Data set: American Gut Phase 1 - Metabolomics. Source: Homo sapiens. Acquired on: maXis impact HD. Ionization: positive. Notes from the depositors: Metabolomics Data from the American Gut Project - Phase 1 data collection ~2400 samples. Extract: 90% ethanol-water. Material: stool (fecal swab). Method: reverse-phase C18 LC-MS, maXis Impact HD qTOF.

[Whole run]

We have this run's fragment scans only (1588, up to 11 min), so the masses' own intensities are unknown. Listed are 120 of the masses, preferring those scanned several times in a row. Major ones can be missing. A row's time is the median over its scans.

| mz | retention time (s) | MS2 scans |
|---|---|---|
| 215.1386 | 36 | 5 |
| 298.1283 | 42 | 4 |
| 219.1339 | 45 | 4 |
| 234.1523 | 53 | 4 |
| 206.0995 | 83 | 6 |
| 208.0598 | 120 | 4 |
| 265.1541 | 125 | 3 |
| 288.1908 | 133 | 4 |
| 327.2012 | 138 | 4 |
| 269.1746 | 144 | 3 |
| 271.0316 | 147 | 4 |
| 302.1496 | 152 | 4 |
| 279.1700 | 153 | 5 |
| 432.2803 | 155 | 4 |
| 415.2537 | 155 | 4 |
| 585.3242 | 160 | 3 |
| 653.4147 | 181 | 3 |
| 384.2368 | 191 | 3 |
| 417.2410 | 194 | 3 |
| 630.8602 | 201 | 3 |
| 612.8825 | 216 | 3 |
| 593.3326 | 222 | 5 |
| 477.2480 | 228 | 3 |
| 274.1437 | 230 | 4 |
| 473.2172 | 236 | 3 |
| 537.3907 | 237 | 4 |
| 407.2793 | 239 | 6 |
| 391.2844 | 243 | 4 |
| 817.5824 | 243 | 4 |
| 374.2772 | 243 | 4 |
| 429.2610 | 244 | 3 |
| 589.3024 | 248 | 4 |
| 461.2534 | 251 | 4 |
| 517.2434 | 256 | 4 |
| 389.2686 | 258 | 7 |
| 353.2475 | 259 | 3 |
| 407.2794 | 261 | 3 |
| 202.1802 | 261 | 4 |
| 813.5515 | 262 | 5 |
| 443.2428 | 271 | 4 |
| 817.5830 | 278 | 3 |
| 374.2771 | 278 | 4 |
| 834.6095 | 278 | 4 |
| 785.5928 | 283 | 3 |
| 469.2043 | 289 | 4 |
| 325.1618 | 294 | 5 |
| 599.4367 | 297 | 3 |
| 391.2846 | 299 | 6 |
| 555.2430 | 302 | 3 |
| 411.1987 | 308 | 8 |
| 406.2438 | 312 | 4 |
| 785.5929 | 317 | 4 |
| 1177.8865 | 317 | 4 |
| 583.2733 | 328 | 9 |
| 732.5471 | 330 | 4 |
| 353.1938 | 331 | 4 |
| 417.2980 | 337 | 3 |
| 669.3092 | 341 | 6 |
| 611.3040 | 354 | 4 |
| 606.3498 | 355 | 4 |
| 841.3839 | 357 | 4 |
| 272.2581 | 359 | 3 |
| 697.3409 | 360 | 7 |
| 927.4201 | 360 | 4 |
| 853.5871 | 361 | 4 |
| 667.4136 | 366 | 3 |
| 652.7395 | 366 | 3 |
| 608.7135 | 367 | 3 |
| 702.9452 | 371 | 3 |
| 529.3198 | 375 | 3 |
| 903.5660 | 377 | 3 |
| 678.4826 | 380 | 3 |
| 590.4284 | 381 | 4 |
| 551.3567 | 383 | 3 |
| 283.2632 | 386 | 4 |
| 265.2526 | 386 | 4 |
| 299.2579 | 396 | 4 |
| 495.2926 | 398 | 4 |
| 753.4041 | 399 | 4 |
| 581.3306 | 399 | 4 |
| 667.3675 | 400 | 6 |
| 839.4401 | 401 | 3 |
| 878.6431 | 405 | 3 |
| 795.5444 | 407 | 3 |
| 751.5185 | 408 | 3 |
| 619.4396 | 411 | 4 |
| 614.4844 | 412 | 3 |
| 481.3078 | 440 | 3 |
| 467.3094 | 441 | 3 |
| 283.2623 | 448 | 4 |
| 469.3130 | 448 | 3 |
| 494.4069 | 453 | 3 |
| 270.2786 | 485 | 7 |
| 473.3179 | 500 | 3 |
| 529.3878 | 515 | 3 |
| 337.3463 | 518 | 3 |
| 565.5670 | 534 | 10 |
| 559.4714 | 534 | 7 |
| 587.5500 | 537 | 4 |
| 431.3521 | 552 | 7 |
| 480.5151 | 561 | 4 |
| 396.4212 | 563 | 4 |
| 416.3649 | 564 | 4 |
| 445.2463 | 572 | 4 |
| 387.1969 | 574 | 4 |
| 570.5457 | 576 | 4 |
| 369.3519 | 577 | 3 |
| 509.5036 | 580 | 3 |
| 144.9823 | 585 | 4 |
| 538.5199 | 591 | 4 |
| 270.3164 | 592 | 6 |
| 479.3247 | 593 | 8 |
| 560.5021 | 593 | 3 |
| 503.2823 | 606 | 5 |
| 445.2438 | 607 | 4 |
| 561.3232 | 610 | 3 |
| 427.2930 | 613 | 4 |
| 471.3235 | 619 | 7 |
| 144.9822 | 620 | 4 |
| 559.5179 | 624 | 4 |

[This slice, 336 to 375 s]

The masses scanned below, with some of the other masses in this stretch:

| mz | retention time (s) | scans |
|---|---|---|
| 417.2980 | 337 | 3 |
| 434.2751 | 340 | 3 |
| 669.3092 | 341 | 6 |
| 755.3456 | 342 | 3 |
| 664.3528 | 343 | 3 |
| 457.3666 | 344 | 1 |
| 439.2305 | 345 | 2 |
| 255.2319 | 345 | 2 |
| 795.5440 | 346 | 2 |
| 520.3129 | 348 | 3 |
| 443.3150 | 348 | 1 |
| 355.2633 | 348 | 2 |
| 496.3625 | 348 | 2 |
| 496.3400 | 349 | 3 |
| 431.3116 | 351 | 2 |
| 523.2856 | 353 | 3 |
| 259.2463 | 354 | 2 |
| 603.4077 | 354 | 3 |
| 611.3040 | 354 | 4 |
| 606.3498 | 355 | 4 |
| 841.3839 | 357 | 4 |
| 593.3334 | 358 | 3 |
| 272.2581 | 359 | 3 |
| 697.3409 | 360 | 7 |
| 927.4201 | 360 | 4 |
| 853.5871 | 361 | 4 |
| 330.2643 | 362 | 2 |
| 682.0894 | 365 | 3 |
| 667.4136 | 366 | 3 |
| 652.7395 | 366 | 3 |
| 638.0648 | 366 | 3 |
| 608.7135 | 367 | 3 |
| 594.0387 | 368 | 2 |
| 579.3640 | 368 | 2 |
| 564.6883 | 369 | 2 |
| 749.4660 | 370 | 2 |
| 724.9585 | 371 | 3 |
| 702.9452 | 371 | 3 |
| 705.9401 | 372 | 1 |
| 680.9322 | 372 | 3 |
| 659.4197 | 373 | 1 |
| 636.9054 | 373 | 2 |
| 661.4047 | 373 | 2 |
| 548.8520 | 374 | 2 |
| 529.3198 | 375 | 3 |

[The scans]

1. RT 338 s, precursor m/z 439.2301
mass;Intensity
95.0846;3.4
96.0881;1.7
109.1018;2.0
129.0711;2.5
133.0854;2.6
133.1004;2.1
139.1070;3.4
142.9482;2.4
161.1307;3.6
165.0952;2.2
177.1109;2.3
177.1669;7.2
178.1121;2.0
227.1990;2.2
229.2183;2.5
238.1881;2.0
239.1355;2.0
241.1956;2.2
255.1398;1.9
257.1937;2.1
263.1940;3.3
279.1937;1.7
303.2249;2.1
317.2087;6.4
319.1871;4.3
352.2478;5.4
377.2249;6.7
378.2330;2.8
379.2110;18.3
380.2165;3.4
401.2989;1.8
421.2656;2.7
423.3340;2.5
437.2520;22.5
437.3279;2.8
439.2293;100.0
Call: Peaks explained: 379.2110 C21H31O6+, 319.1871 C17H28NaO4+, 317.2087 C18H30NaO3+, 95.0846 C7H11+. Best ion formula, uncertain: C21H36NaO8+.

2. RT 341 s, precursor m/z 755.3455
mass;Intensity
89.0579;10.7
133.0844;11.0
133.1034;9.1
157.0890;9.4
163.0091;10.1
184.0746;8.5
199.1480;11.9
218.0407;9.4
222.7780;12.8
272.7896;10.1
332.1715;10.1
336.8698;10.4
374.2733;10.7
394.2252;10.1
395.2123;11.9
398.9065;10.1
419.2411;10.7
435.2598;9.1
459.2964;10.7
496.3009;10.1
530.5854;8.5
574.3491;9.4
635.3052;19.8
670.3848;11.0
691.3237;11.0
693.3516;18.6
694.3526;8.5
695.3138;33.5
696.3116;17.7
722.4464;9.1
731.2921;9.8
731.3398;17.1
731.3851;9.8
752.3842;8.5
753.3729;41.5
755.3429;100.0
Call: Best ion formula, uncertain: C35H56NaO16+. Another ion of the same compound would help confirm this.

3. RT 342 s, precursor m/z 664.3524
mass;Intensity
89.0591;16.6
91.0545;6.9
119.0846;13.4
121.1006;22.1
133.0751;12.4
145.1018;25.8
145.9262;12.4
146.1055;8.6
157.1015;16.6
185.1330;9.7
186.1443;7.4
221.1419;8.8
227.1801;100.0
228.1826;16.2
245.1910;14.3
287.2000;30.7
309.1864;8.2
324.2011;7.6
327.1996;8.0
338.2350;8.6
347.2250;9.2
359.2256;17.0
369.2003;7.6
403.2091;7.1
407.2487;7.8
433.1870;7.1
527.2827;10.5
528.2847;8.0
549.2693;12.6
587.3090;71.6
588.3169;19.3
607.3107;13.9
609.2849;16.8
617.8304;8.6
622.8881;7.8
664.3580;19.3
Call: Best ion formula, uncertain: C31H54NO14+. Another ion of the same compound would help confirm this. (p = 0.78)

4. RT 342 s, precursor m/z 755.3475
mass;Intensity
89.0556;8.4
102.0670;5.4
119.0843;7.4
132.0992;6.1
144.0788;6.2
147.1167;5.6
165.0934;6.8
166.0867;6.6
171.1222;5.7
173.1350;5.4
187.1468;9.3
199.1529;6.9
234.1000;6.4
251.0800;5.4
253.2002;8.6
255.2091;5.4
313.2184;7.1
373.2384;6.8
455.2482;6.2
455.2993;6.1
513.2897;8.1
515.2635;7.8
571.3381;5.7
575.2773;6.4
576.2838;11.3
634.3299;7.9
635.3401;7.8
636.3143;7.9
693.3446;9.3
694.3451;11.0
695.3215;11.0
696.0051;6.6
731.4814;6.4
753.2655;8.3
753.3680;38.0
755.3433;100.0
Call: Best ion formula, uncertain: C35H56NaO16+. Another ion of the same compound would help confirm this.

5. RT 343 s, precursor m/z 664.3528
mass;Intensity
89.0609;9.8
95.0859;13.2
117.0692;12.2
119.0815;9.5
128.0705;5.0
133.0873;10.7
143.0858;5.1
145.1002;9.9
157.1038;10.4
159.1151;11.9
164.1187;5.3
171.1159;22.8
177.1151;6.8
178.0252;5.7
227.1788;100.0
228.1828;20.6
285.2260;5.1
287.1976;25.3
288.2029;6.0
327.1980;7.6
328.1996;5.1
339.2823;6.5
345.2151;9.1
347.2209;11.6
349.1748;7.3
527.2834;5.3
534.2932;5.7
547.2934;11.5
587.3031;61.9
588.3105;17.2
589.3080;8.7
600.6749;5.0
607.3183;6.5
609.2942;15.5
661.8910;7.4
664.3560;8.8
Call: Best ion formula, uncertain: C31H54NO14+. Another ion of the same compound would help confirm this.

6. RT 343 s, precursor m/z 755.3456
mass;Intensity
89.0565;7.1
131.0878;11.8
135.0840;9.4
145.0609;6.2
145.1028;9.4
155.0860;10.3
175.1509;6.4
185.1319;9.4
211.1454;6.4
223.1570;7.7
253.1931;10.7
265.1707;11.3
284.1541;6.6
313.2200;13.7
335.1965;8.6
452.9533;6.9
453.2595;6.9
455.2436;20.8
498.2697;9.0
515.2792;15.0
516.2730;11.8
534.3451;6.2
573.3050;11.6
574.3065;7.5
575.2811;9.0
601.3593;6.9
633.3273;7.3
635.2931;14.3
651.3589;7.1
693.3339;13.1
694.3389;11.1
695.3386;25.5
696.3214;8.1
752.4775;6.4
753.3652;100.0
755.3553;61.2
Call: Fragments with one fitting formula: 155.0860 C12H11+, 145.0609 C5H9N2O3+.

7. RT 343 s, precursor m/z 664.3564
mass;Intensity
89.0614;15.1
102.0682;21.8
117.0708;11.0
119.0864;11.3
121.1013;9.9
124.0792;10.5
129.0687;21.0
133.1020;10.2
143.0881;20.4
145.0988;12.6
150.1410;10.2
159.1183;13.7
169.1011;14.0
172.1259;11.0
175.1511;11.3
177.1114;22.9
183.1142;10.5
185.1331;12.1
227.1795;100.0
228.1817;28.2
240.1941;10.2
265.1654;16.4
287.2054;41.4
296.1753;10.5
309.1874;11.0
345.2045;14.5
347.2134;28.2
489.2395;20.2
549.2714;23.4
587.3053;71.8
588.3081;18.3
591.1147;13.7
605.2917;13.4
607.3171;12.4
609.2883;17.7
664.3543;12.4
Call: Best ion formula, uncertain: C31H54NO14+. Another ion of the same compound would help confirm this.

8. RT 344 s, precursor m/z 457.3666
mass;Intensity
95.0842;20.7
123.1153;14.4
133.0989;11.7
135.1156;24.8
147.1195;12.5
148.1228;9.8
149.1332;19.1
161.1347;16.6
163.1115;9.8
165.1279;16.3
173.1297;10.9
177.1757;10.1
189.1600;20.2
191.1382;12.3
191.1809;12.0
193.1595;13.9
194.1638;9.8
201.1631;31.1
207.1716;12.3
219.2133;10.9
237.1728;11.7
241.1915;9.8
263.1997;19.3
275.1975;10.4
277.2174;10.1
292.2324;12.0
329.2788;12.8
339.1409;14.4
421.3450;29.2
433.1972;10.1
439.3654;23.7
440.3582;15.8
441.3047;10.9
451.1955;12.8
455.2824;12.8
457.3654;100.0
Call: Losses from the precursor: 2 H2O to 421.3450. Assigned ions: 421.3450 C30H45O+, 201.1631 C15H21+. Composition C30H49O3+; not identified further.

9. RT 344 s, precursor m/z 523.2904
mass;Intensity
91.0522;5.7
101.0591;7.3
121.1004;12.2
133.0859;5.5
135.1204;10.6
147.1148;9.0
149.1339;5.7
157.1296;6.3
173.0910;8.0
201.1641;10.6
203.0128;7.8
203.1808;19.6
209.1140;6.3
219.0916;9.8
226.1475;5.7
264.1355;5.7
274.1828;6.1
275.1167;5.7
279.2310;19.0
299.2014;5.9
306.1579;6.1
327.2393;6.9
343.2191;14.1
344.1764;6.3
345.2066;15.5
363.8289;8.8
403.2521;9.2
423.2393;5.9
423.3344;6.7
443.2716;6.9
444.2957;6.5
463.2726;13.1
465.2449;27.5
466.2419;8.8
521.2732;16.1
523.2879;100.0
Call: Best ion formula, uncertain: C28H43O9+. This scan alone may not settle the call.

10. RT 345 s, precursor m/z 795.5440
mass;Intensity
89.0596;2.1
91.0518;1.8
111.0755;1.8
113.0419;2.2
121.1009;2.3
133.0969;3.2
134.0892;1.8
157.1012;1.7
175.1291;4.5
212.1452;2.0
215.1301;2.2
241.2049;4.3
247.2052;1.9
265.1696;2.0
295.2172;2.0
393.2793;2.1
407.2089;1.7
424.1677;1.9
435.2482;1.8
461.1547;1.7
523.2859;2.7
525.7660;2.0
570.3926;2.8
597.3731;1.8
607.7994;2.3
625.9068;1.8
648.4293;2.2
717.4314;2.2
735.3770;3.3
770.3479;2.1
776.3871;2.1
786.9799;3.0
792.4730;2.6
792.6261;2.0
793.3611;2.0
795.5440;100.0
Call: Best ion formula, uncertain: C39H80NaO14+. Another ion of the same compound would help confirm this.

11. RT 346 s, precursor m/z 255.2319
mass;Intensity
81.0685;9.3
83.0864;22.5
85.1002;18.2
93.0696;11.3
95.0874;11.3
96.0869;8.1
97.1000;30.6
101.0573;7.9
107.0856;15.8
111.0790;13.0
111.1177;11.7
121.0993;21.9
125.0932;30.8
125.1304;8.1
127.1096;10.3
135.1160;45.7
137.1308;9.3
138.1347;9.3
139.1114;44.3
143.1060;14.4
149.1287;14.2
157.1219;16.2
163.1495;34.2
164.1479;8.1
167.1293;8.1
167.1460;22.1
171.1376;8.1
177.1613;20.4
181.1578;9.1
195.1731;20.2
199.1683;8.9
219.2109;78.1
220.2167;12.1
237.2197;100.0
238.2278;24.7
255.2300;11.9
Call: Losses from the precursor: 2 H2O to 219.2109. Assigned ions: 219.2109 C16H27+, 139.1114 C9H15O+, 135.1160 C10H15+. Composition C16H31O2+; not identified further.

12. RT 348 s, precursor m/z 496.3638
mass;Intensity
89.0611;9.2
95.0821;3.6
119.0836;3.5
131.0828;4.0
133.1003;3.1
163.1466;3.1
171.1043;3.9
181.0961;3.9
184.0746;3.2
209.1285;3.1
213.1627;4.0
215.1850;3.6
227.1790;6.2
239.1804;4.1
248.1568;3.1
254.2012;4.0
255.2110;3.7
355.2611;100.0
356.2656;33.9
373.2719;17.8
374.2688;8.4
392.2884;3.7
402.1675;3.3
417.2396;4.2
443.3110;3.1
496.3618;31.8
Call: Best ion formula, uncertain: C28H50NO6+. Much of the strong signal is not assigned to this ion.

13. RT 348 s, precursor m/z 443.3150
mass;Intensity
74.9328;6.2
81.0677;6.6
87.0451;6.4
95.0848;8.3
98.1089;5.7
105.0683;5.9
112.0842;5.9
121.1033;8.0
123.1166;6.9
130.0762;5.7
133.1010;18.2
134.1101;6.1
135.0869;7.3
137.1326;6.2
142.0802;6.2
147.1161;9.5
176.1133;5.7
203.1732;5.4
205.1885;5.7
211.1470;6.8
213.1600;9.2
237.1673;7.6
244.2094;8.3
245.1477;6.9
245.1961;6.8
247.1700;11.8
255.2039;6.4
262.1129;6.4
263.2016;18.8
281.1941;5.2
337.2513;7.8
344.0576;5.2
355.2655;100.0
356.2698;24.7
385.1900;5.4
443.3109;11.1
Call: Fragment formulas: 247.1700 C16H23O2+, 147.1161 C11H15+, 133.1010 C10H13+, 95.0848 C7H11+. Best ion formula, uncertain: C28H43O4+.

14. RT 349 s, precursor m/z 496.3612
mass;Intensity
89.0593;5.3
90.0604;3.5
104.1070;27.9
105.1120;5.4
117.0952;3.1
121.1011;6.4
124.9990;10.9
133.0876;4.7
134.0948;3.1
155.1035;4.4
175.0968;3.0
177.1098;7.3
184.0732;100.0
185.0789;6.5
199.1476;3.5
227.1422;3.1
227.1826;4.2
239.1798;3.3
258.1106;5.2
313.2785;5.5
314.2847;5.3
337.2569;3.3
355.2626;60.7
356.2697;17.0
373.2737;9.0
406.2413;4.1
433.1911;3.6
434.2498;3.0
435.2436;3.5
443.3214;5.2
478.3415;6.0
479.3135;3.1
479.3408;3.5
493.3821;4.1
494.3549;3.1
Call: Fragments with one fitting formula: 121.1011 C9H13+, 104.1070 C5H14NO+, 89.0593 C4H9O2+. Possible markers: 104.1070 (choline).

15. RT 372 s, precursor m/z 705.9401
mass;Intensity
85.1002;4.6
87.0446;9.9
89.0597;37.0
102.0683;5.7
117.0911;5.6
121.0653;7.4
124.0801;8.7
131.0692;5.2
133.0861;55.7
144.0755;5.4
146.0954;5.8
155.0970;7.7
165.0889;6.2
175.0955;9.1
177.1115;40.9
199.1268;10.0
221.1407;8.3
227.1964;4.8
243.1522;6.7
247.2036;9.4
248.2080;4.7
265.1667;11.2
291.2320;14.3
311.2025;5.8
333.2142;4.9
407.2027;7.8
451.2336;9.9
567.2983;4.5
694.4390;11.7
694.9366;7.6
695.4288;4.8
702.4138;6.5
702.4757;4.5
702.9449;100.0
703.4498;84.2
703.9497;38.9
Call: Fragments with one fitting formula: 133.0861 C6H13O3+, 121.0653 C8H9O+, 117.0911 C6H13O2+, 89.0597 C4H9O2+, 87.0446 C4H7O2+. Possible markers: 133.0861 (polyethylene glycol unit), 89.0597 (polyethylene glycol unit).

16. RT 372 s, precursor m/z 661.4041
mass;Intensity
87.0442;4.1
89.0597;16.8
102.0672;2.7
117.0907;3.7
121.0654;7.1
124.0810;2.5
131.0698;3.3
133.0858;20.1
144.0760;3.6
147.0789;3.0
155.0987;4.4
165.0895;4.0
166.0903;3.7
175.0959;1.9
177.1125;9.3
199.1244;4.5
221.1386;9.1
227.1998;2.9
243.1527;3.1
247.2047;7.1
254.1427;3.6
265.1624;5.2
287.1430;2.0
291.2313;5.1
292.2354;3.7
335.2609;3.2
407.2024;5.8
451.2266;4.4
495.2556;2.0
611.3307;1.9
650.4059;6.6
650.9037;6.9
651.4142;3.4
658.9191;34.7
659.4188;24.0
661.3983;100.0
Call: Fragments with one fitting formula: 133.0858 C6H13O3+, 121.0654 C8H9O+, 117.0907 C6H13O2+, 89.0597 C4H9O2+, 87.0442 C4H7O2+. Possible markers: 133.0858 (polyethylene glycol unit), 89.0597 (polyethylene glycol unit).

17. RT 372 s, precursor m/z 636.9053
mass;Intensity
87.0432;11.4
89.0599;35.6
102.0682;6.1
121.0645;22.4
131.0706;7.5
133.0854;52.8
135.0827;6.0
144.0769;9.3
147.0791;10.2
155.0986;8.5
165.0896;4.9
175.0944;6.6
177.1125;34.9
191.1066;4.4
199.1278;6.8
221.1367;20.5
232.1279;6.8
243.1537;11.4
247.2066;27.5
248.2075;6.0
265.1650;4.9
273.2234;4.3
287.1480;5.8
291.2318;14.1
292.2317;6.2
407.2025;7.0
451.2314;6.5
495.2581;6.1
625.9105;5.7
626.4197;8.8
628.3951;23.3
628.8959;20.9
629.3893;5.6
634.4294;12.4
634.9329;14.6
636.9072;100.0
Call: Fragments with one fitting formula: 144.0769 C5H10N3O2+, 131.0706 C6H11O3+, 121.0645 C8H9O+, 89.0599 C4H9O2+. Possible markers: 89.0599 (polyethylene glycol unit).

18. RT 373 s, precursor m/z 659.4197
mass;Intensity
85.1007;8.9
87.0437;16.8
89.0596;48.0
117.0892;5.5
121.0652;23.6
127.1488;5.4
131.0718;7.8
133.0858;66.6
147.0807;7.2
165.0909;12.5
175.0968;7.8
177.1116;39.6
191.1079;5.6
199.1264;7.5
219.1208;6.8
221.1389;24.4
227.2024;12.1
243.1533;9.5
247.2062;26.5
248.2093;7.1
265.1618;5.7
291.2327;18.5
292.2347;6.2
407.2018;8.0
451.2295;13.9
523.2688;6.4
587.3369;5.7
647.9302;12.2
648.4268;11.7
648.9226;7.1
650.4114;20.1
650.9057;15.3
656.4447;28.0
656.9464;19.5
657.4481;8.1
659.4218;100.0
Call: Fragments with one fitting formula: 133.0858 C6H13O3+, 121.0652 C8H9O+, 89.0596 C4H9O2+, 87.0437 C4H7O2+, 85.1007 C6H13+. Possible markers: 133.0858 (polyethylene glycol unit), 89.0596 (polyethylene glycol unit). Tentative formulas, best first: C31H63O14+ 0.19.

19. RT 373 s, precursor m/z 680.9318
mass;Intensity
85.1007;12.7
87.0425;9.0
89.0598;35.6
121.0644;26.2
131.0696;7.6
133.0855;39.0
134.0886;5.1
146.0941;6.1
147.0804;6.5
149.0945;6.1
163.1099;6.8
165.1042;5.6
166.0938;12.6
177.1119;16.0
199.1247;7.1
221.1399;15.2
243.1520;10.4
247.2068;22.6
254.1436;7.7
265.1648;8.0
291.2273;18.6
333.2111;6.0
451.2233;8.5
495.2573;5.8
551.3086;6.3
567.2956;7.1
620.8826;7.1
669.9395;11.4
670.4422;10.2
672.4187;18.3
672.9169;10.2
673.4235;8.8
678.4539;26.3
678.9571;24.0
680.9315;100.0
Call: Fragments with one fitting formula: 133.0855 C6H13O3+, 121.0644 C8H9O+, 89.0598 C4H9O2+, 85.1007 C6H13+. Possible markers: 133.0855 (polyethylene glycol unit), 89.0598 (polyethylene glycol unit).

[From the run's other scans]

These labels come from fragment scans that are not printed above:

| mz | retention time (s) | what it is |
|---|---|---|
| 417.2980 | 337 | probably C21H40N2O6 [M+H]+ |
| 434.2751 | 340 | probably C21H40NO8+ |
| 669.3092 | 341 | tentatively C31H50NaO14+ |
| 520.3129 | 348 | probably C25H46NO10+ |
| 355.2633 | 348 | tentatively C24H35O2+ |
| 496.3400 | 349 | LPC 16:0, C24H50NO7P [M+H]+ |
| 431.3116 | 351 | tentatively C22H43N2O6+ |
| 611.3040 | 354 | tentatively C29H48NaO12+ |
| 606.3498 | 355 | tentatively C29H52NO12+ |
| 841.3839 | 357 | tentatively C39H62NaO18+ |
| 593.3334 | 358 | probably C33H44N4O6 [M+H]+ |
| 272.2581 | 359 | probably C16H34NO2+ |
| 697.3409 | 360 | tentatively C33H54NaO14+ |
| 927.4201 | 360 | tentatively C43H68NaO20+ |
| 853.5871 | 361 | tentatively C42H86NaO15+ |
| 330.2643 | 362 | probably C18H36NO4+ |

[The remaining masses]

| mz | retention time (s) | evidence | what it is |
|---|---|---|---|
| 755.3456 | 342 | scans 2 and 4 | tentatively C35H56NaO16+ |
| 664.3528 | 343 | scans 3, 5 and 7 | tentatively C31H54NO14+ |
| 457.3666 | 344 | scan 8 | probably C30H49O3+ |
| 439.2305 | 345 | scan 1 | tentatively C21H36NaO8+ |
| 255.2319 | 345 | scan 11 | probably C16H31O2+ |
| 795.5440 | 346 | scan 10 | tentatively C39H80NaO14+ |
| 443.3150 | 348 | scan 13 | tentatively C28H43O4+ |
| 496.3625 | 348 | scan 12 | tentatively C28H50NO6+ (the spectrum may be mixed) |
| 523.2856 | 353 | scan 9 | tentatively C28H43O9+ |
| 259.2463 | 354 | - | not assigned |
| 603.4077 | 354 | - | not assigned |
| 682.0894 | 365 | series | probably an ethoxylated polymer, one of a series 44.026 Da apart in neutral mass |
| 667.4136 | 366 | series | probably an ethoxylated polymer, one of a series 44.026 Da apart in neutral mass |
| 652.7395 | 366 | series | probably an ethoxylated polymer, one of a series 44.026 Da apart in neutral mass |
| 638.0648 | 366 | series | probably an ethoxylated polymer, one of a series 44.026 Da apart in neutral mass |
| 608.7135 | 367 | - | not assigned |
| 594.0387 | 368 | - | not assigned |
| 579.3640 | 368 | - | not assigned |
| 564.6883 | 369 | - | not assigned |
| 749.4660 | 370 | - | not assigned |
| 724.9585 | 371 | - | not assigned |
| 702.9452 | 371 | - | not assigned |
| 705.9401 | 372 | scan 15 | not assigned |
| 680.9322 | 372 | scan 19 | not assigned |
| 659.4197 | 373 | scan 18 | not assigned |
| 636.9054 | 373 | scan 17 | not assigned |
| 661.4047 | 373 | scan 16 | not assigned |
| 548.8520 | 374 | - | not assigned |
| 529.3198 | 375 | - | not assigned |